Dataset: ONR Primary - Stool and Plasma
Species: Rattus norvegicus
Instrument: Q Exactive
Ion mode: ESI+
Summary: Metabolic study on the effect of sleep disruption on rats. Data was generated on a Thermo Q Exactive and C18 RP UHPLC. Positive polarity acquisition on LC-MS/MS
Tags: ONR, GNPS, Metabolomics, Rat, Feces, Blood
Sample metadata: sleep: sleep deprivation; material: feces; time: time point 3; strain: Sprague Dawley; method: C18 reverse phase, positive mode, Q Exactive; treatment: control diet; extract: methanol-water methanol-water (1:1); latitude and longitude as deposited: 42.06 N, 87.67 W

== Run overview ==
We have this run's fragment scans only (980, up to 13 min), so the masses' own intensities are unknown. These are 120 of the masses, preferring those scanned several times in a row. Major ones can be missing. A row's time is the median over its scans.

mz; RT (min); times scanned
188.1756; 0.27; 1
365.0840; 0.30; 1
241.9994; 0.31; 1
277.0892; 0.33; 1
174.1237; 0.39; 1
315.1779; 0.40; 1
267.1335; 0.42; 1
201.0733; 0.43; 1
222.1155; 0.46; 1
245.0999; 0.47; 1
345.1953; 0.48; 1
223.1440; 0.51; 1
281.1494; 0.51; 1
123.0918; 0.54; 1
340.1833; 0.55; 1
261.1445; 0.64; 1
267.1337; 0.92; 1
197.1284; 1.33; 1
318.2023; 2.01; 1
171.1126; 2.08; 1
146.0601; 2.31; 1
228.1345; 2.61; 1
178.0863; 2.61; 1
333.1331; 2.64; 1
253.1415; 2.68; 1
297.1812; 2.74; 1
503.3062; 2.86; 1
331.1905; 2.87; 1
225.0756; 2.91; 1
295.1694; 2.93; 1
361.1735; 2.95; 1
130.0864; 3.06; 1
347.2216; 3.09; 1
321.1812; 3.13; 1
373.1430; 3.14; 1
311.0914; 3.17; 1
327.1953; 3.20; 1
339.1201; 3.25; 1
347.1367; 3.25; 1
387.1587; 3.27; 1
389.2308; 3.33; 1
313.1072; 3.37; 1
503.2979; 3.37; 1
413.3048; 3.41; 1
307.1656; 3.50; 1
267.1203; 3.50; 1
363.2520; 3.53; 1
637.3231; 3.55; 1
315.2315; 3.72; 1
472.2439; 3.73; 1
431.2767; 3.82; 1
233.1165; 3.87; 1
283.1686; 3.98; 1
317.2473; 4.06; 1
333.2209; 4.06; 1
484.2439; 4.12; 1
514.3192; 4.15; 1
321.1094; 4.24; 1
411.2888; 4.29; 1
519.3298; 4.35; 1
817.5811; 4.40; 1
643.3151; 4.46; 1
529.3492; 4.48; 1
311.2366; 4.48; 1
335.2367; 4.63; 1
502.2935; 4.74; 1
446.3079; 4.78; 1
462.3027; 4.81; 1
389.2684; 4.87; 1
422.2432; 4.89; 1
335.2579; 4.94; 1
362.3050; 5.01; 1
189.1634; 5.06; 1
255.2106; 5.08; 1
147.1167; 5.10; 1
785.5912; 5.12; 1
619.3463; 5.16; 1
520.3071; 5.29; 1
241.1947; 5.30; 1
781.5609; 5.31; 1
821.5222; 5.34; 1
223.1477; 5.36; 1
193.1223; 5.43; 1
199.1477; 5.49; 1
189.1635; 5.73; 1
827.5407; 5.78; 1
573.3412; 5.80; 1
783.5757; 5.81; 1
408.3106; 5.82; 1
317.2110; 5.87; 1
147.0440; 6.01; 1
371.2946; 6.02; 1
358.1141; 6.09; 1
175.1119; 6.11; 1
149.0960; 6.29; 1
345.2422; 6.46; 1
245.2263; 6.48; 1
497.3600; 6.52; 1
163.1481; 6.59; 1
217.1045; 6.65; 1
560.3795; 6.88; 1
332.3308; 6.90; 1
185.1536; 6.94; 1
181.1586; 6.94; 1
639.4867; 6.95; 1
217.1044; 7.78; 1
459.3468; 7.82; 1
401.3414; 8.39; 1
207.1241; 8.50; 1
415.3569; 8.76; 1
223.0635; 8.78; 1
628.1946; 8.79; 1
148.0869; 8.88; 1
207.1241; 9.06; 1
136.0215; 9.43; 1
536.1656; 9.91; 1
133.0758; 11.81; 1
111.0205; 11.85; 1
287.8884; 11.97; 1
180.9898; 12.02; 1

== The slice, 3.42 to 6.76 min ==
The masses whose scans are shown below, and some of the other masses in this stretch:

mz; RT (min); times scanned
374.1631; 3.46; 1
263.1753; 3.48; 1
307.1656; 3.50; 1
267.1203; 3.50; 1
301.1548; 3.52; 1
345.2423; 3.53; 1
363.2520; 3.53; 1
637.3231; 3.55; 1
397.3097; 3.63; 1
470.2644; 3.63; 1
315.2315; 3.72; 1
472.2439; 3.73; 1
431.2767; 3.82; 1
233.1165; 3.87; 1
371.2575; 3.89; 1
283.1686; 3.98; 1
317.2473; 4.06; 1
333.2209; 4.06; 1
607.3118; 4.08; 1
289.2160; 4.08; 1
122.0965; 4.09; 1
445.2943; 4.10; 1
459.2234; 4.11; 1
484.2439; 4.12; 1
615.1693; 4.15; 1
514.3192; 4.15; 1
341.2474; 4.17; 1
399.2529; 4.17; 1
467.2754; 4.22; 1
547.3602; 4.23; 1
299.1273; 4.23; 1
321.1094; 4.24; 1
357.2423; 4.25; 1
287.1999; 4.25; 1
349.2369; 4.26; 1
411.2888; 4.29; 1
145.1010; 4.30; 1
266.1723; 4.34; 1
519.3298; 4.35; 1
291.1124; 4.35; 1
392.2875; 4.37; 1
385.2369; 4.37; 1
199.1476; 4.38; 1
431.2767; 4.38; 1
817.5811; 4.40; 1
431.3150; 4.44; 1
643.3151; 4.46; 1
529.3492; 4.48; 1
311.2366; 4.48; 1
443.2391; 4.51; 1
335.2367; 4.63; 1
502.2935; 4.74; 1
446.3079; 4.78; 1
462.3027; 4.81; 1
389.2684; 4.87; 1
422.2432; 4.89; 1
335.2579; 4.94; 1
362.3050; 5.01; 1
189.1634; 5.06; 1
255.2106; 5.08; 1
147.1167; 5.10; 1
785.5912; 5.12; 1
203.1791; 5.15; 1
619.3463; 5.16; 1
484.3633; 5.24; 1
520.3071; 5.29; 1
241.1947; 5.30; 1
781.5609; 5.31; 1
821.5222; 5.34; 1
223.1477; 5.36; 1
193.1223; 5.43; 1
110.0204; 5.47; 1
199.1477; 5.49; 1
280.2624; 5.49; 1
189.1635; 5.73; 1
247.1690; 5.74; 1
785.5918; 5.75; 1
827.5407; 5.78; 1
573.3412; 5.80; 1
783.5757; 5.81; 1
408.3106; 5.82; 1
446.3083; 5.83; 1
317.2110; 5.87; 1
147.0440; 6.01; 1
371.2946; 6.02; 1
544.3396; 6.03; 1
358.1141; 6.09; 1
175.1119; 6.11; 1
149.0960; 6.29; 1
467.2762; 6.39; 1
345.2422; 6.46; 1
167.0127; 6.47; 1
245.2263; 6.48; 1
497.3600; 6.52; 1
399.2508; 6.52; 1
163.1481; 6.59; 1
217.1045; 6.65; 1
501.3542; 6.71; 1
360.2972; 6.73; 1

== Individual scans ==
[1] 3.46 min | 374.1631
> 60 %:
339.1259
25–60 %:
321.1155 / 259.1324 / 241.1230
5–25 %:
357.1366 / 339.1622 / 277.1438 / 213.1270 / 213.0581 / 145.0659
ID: Ion C17H28NO6S+, likely [M+NH4]+ of C17H24O6S; structure open. Estimated probability 0.96.

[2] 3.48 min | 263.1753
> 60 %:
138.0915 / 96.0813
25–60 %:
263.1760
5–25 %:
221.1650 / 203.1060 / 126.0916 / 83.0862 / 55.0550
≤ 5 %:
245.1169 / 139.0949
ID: Tentative composition C15H23N2O2+. Estimated probability 0.58.

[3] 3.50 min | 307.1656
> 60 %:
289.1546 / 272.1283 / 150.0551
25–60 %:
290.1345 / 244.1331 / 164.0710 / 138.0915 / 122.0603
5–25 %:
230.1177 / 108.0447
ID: The ion is C16H23N2O4+. Estimated probability 0.98.

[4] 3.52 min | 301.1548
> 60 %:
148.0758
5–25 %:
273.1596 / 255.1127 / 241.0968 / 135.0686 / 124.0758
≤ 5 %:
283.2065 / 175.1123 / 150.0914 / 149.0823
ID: The ion is C17H21N2O3+. Estimated probability 1.00.

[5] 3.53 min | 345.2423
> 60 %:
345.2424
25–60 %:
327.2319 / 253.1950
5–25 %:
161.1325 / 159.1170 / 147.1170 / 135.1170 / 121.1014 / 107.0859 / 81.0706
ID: The ion is C22H33O3+. Estimated probability 1.00.

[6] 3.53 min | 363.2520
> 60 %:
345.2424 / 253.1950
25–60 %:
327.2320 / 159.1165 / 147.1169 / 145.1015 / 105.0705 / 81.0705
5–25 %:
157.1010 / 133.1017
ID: Ion C22H35O4+, likely [M+H]+ of C22H34O4; structure open. Estimated probability 0.81.
Structure candidates, most likely first:
- Dinorhyocholic acid, CC(C(=O)O)C1CCC2C3C(O)C(O)C4CC(O)CCC4(C)C3CCC12C as [M+H-H2O]+, p=0.12
- CC1C(=O)OC2CC3C4CCC5CC(O)C(O)CC5(C)C4CCC3(C)C21 as [M+H]+, p=0.09
- CC(C(=O)O)C1CCC2C3CCC4CC(O)CCC4(C)C3C(=O)CC12C as [M+H]+, p=0.08
- Dinoravicholic acid, CC(C(=O)O)C1C(O)CC2C3C(O)CC4CC(O)CCC4(C)C3CCC21C as [M+H-H2O]+, p=0.07
- something else, p=0.64

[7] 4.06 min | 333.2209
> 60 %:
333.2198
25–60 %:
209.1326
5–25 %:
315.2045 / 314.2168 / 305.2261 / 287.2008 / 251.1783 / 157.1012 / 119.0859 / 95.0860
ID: Precursor loses CO to 305.2261. Fragments with one fitting formula: 157.1012 C12H13+, 119.0859 C9H11+, 95.0860 C7H11+.

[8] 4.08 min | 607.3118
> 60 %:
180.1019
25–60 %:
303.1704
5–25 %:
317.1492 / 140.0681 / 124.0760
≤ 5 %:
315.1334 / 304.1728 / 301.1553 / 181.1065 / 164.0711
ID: Tentative composition C33H43N4O7+. Estimated probability 0.89. Class: Tetrapyrroles and derivatives.

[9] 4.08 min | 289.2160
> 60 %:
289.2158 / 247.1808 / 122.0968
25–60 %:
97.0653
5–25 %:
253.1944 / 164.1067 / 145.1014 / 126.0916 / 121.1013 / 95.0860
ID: Precursor loses 2 H2O to 253.1944. Ion C19H29O2+, likely [M+H]+ of C19H28O2; structure open. Much of the strong signal is not assigned to this ion.

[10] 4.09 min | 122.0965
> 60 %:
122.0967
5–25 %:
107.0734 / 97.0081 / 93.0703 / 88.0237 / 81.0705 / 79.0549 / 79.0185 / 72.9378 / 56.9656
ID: The ion is C8H12N+.

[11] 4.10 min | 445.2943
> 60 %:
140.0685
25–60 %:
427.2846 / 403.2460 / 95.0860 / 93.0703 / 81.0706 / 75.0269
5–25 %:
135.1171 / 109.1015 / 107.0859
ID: Precursor loses H2O to 427.2846. The ion is C27H41O5+. Estimated probability 0.90.
Structure candidates for C27H40O5 [M+H]+, most likely first:
- CC1COC2(OC3CC4C5CCC6CC(O)CCC6(C)C5CC(=O)C4(C)C3C2C)C(=O)C1, p=0.10
- CC1COC2(OC3CC4C5CC(=O)C6CC(O)CCC6(C)C5CCC4(C)C3C2C)C(=O)C1, p=0.08
- something else, p=0.82

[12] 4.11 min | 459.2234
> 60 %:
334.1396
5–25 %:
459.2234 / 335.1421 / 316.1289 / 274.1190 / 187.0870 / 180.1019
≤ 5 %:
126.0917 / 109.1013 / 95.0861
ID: Tentative composition C23H31N4O6+. Estimated probability 0.89.

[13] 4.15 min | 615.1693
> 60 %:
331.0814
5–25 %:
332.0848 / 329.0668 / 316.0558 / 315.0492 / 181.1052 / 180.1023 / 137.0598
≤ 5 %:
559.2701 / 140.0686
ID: Tentative composition C30H31O14+. A better scan would help confirm this. Estimated probability 0.60.

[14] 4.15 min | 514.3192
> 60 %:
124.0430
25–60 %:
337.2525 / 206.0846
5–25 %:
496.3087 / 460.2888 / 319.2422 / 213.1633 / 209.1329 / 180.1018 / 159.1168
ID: Precursor loses 3 H2O to 460.2888. [M+H]+ of C27H47NO6S; a weak lead is CC(CCC(=O)NCCS(C)(=O)=O)C1CCC2C3C(O)CC4CC(O)CCC4(C)C3CC(O)C12C or something close to it. Estimated probability 0.51.
Structure candidates for C27H47NO6S [M+H]+, most likely first:
- CC(CCC(=O)NCCS(C)(=O)=O)C1CCC2C3C(O)CC4CC(O)CCC4(C)C3CC(O)C12C, p=0.25
- CC(CCC(=O)NCCS(C)(=O)=O)C1CCC2C3C(O)C(O)C4CC(O)CCC4(C)C3CCC12C (in silico), p=0.06
- something else, p=0.69

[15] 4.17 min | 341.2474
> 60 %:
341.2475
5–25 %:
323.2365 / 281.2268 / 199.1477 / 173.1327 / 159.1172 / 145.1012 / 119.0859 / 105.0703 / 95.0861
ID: Precursor loses C2H4O2 to 281.2268. Ion C23H33O2+, likely [M+H-2H2O]+ of C23H36O4; structure open. Estimated probability 0.83.
Structure candidates for C23H36O4 [M+H-2H2O]+, most likely first:
- CC(CC(=O)O)C1CCC2C3C=CC4CC(O)CCC4(C)C3CC(O)C12C, p=0.08
- CC(CC(=O)O)C1C=CC2C3C(O)CC4CC(O)CCC4(C)C3CCC12C (in silico), p=0.03
- something else, p=0.89

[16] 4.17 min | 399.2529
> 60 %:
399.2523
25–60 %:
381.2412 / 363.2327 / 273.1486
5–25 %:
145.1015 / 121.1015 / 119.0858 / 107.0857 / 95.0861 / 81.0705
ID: Precursor loses 2 H2O to 363.2327. The ion is C25H35O4+. Estimated probability 1.00.

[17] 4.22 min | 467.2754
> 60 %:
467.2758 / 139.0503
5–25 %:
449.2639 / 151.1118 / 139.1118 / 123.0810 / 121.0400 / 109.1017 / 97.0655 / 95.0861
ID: Tentative composition C27H40NaO5+. This ion alone may not settle the call.

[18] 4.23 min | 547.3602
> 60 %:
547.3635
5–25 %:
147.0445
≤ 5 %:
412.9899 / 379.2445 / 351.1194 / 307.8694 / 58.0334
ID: Tentative composition C30H52NaO7+. A better scan would help confirm this.

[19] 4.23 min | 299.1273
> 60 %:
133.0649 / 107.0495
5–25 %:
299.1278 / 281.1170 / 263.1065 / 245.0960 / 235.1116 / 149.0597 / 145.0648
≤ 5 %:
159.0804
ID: [M+H]+, C18H18O4, O=C1OCC(Cc2cccc(O)c2)C1Cc1cccc(O)c1, Enterolactone [level 2]

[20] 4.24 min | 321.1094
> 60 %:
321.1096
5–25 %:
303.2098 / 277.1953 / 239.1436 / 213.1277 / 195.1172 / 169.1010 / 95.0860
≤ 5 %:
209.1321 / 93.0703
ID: Elutes with scan 19, and together they fit one molecule, C18H18O4, as [M+H]+ there and [M+Na]+ here. So this ion is probably C18H18NaO4+.
Structure candidates for C18H18O4 [M+Na]+, most likely first:
- metochalcone, COc1ccc(C=CC(=O)c2ccc(OC)cc2OC)cc1, p=0.35
- 5,7-dimethoxy-8-methyl-2-phenyl-2,3-dihydrochromen-4-one, COc1cc(OC)c2c(c1C)OC(c1ccccc1)CC2=O, p=0.05
- something else, p=0.60

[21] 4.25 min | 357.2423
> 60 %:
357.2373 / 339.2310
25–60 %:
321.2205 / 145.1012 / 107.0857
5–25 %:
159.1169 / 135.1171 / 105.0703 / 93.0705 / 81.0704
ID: Fragments with one fitting formula: 159.1169 C12H15+, 145.1012 C11H13+, 135.1171 C10H15+, 107.0857 C8H11+, 105.0703 C8H9+.

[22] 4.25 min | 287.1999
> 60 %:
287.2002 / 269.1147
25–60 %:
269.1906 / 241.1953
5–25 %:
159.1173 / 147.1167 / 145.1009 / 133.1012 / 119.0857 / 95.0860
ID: Precursor loses H2O to 269.1906, CH2O2 to 241.1953. The ion is C19H27O2+. Estimated probability 1.00.

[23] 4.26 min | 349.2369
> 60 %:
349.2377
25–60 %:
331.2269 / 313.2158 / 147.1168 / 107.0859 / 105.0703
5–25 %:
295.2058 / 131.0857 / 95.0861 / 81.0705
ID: Precursor loses H2O to 331.2269, 2 H2O to 313.2158, 3 H2O to 295.2058. [M+H]+ of C21H32O4; a weak lead is Alfadolone, CC12CC(=O)C3C(CCC4CC(O)CCC43C)C1CCC2C(=O)CO or something close to it. Estimated probability 0.69. Class: Steroids and steroid derivatives.
Structure candidates for C21H32O4 [M+H]+, most likely first:
- Alfadolone, CC12CC(=O)C3C(CCC4CC(O)CCC43C)C1CCC2C(=O)CO, p=0.23
- CC(=O)C1(O)CCC2C3CCC4CC(O)CCC4(C)C3C(=O)CC21C, p=0.20
- CC(=O)C1CCC2C3CCC4CC(O)C(O)CC4(C)C3C(=O)CC12C, p=0.07
- something else, p=0.50

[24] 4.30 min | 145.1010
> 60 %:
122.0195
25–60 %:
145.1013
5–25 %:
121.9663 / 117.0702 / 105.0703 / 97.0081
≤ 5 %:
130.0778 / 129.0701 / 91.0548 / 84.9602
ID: Precursor loses C2H4 to 117.0702. The ion is C11H13+. Much of the strong signal is not assigned to this ion.

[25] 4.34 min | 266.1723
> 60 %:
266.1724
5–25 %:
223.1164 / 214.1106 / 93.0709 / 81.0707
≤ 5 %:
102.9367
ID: The ion is C13H25NNaO3+. This ion alone may not settle the call.

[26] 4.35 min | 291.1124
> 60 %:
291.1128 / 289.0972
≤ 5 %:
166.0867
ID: Tentative formulas, best first: C18H15N2O2+, score 0.84. If right, neutral C18H14N2O2, [M+H]+.

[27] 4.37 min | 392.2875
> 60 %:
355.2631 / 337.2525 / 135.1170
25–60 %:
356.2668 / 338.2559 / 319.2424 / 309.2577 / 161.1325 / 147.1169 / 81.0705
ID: Precursor loses 2 H2O to 356.2668, 3 H2O to 338.2559. Likely 12-Ketolithocholic acid, CC(CCC(=O)O)C1CCC2C3CCC4CC(O)CCC4(C)C3CC(=O)C12C or a close isomer (C24H38O4, [M+H]+). Estimated probability 0.78. Class: Steroids and steroid derivatives. The selected precursor is its M+1 isotope peak.

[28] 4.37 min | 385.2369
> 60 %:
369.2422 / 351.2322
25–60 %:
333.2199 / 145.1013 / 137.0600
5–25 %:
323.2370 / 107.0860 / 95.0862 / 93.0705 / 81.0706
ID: Tentative composition C24H33O4+. Estimated probability 0.87.

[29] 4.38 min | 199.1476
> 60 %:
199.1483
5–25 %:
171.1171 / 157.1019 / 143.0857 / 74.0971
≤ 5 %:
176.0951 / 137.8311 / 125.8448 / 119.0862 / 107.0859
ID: Precursor loses C2H4 to 171.1171, C3H6 to 157.1019, C4H8 to 143.0857. Tentative composition C15H19+. Estimated probability 0.65.

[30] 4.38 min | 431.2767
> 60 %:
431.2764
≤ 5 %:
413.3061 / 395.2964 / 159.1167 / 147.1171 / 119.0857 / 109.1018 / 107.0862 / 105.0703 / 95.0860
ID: Ion C24H40NaO5+, likely [M+Na]+ of C24H40O5; structure open. Estimated probability 0.89.
Structure candidates for C24H40O5 [M+Na]+, most likely first:
- Muricholic acid, CC(CCC(=O)O)C1CCC2C3C(O)C(O)C4CC(O)CCC4(C)C3CCC12C, p=0.10
- something else, p=0.90

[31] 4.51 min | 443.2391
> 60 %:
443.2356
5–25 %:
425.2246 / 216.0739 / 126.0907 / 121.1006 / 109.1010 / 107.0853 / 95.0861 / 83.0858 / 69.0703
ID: Fragments with one fitting formula: 109.1010 C8H13+, 107.0853 C8H11+, 95.0861 C7H11+, 83.0858 C6H11+, 69.0703 C5H9+.

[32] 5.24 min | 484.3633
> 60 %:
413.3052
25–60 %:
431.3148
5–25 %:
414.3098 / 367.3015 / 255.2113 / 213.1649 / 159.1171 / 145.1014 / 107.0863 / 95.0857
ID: Ion C27H50NO6+, likely [M+NH4]+ of C27H46O6; structure open. Estimated probability 0.90.
Structure candidates for C27H46O6 [M+NH4]+, most likely first:
- CC(CCC(O)C(C)C(=O)O)C1CCC2C3C(O)CC4CC(O)CCC4(C)C3CC(O)C12C, p=0.16
- CC(CCCC(CO)C(=O)O)C1CCC2C3C(O)CC4CC(O)CCC4(C)C3CC(O)C12C, p=0.15
- CC(CC(O)CC(C)C1CCC2C3C(O)CC4CC(O)CCC4(C)C3CC(O)C12C)C(=O)O, p=0.09
- CC(CCCC(C)C1CCC2C3C(O)C(O)C4CC(O)CCC4(C)C3CC(O)C12C)C(=O)O, p=0.04
- CC(CCC(O)C(C)C1CCC2C3C(O)CC4CC(O)CCC4(C)C3CC(O)C12C)C(=O)O, p=0.03
- something else, p=0.53

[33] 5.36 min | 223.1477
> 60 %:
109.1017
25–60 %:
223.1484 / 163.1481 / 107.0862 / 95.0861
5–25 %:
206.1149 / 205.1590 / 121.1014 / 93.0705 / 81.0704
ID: Tentative composition C17H19+. A better scan would help confirm this. Estimated probability 0.78.
Structure candidates for C17H18 [M+H]+, most likely first:
- 1-(1,2-dimethylcyclohexa-2,4-dien-1-yl)-1H-indene, CC1=CC=CCC1(C)C1C=Cc2ccccc21, p=0.14
- 1-(1-cyclopenta-1,3-dien-1-ylpropan-2-yl)-1H-indene, CC(CC1=CC=CC1)C1C=Cc2ccccc21, p=0.06
- something else, p=0.80

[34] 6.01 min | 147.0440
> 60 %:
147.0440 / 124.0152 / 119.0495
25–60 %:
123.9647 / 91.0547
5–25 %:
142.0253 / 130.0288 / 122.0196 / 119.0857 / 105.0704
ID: Precursor loses CO to 119.0495. The ion is C9H7O2+.

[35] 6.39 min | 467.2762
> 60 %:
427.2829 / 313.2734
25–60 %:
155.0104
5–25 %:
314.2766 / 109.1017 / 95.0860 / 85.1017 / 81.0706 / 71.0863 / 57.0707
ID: Tentatively the lipid LPG 16:0 (C22H45O9P, [M+H-H2O]+). Estimated probability 0.53.

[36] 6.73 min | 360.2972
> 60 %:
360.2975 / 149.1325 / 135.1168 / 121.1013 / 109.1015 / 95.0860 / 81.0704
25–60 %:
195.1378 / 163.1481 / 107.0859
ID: Fragments with one fitting formula: 149.1325 C11H17+, 135.1168 C10H15+, 121.1013 C9H13+, 95.0860 C7H11+, 81.0704 C6H9+.

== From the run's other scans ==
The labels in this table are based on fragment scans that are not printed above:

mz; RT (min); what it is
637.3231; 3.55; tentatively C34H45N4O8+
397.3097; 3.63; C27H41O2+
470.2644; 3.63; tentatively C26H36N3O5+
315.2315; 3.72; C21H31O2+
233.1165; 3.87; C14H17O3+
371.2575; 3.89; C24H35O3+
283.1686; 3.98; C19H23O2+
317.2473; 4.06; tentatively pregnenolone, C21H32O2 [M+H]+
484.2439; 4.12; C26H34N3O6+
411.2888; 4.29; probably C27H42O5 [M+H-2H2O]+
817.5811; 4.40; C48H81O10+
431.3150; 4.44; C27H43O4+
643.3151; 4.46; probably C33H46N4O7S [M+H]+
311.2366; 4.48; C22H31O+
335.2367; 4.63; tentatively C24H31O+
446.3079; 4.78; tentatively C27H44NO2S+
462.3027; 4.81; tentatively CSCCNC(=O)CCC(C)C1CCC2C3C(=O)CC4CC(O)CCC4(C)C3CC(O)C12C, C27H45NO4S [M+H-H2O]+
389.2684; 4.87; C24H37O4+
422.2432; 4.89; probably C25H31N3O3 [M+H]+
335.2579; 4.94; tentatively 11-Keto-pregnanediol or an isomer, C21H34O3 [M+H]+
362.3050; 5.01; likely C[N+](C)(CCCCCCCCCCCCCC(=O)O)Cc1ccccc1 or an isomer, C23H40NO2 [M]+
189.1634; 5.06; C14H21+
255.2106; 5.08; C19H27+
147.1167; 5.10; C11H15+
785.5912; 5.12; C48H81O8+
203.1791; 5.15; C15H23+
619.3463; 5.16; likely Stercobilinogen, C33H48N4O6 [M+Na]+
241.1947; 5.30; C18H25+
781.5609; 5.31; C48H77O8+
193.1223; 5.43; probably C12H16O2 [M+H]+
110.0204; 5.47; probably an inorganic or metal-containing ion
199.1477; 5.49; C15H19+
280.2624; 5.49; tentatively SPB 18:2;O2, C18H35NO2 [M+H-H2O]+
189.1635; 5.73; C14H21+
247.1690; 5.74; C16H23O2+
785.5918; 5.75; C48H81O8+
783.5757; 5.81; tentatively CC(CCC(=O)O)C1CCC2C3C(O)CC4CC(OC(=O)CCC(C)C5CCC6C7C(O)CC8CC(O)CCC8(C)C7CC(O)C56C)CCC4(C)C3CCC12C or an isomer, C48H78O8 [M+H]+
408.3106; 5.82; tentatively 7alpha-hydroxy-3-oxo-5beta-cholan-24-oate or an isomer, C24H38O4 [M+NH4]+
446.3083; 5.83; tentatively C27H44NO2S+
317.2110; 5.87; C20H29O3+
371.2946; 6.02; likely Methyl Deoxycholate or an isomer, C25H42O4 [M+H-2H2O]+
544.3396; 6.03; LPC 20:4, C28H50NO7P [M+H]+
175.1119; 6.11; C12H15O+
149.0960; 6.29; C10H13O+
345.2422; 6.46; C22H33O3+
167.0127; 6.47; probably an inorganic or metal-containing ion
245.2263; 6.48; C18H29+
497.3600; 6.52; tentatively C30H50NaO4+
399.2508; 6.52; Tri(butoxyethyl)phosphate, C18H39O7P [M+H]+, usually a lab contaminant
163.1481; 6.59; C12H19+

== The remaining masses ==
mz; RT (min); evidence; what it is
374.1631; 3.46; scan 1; probably C17H24O6S [M+NH4]+
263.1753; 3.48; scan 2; tentatively C15H23N2O2+
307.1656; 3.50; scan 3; C16H23N2O4+
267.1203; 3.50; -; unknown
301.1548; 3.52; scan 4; C17H21N2O3+
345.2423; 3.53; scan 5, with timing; probably [M+H-H2O]+ of the molecule that gives 363.2520 (C22H34O4)
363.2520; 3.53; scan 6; probably C22H34O4 [M+H]+
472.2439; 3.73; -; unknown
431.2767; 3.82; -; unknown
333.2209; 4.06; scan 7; unknown
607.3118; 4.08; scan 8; tentatively C33H43N4O7+
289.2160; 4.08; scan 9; probably C19H28O2 [M+H]+ (the spectrum may be mixed)
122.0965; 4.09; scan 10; probably C8H12N+
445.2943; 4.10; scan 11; C27H41O5+
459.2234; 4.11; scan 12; tentatively C23H31N4O6+
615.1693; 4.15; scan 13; tentatively C30H31O14+
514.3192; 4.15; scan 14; tentatively CC(CCC(=O)NCCS(C)(=O)=O)C1CCC2C3C(O)CC4CC(O)CCC4(C)C3CC(O)C12C or an isomer, C27H47NO6S [M+H]+
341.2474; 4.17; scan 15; probably C23H36O4 [M+H-2H2O]+
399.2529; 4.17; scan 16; C25H35O4+
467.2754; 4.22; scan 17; tentatively C27H40NaO5+
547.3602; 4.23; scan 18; tentatively C30H52NaO7+
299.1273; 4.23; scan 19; putatively Enterolactone, C18H18O4 [M+H]+
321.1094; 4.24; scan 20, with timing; probably [M+Na]+ of the molecule that gives 299.1273 (putatively Enterolactone)
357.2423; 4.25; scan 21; unknown
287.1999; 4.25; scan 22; C19H27O2+
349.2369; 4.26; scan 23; tentatively Alfadolone or an isomer, C21H32O4 [M+H]+
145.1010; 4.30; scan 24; probably C11H13+ (the spectrum may be mixed)
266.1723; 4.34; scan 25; probably C13H25NNaO3+
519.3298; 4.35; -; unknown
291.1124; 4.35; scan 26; unknown
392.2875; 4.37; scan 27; perhaps an isotope peak of C24H39O4+
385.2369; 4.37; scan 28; tentatively C24H33O4+
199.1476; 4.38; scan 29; tentatively C15H19+
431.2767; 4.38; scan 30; probably C24H40O5 [M+Na]+
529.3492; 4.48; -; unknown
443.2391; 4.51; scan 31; unknown
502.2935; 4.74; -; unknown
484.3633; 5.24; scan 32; probably C27H46O6 [M+NH4]+
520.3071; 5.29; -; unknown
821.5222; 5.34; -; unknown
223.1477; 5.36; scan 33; tentatively C17H19+
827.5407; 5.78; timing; probably [M+2Na-H]+ of the molecule that gives 783.5757 (C48H78O8)
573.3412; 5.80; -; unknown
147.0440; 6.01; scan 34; probably C9H7O2+
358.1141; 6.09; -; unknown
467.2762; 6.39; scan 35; tentatively LPG 16:0, C22H45O9P [M+H-H2O]+
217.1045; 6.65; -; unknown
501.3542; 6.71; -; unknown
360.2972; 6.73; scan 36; unknown

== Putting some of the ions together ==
- At 3.53 min, 2 masses probably come from one molecule, C22H34O4: 363.2520 [M+H]+ and 345.2423 [M+H-H2O]+.
- At 4.23 min, 2 masses probably come from one molecule, putatively Enterolactone (C18H18O4): 299.1273 [M+H]+ and 321.1094 [M+Na]+.
- At 5.81 min, 2 masses probably come from one molecule, tentatively CC(CCC(=O)O)C1CCC2C3C(O)CC4CC(OC(=O)CCC(C)C5CCC6C7C(O)CC8CC(O)CCC8(C)C7CC(O)C56C)CCC4(C)C3CCC12C or an isomer (C48H78O8): 783.5757 [M+H]+ and 827.5407 [M+2Na-H]+.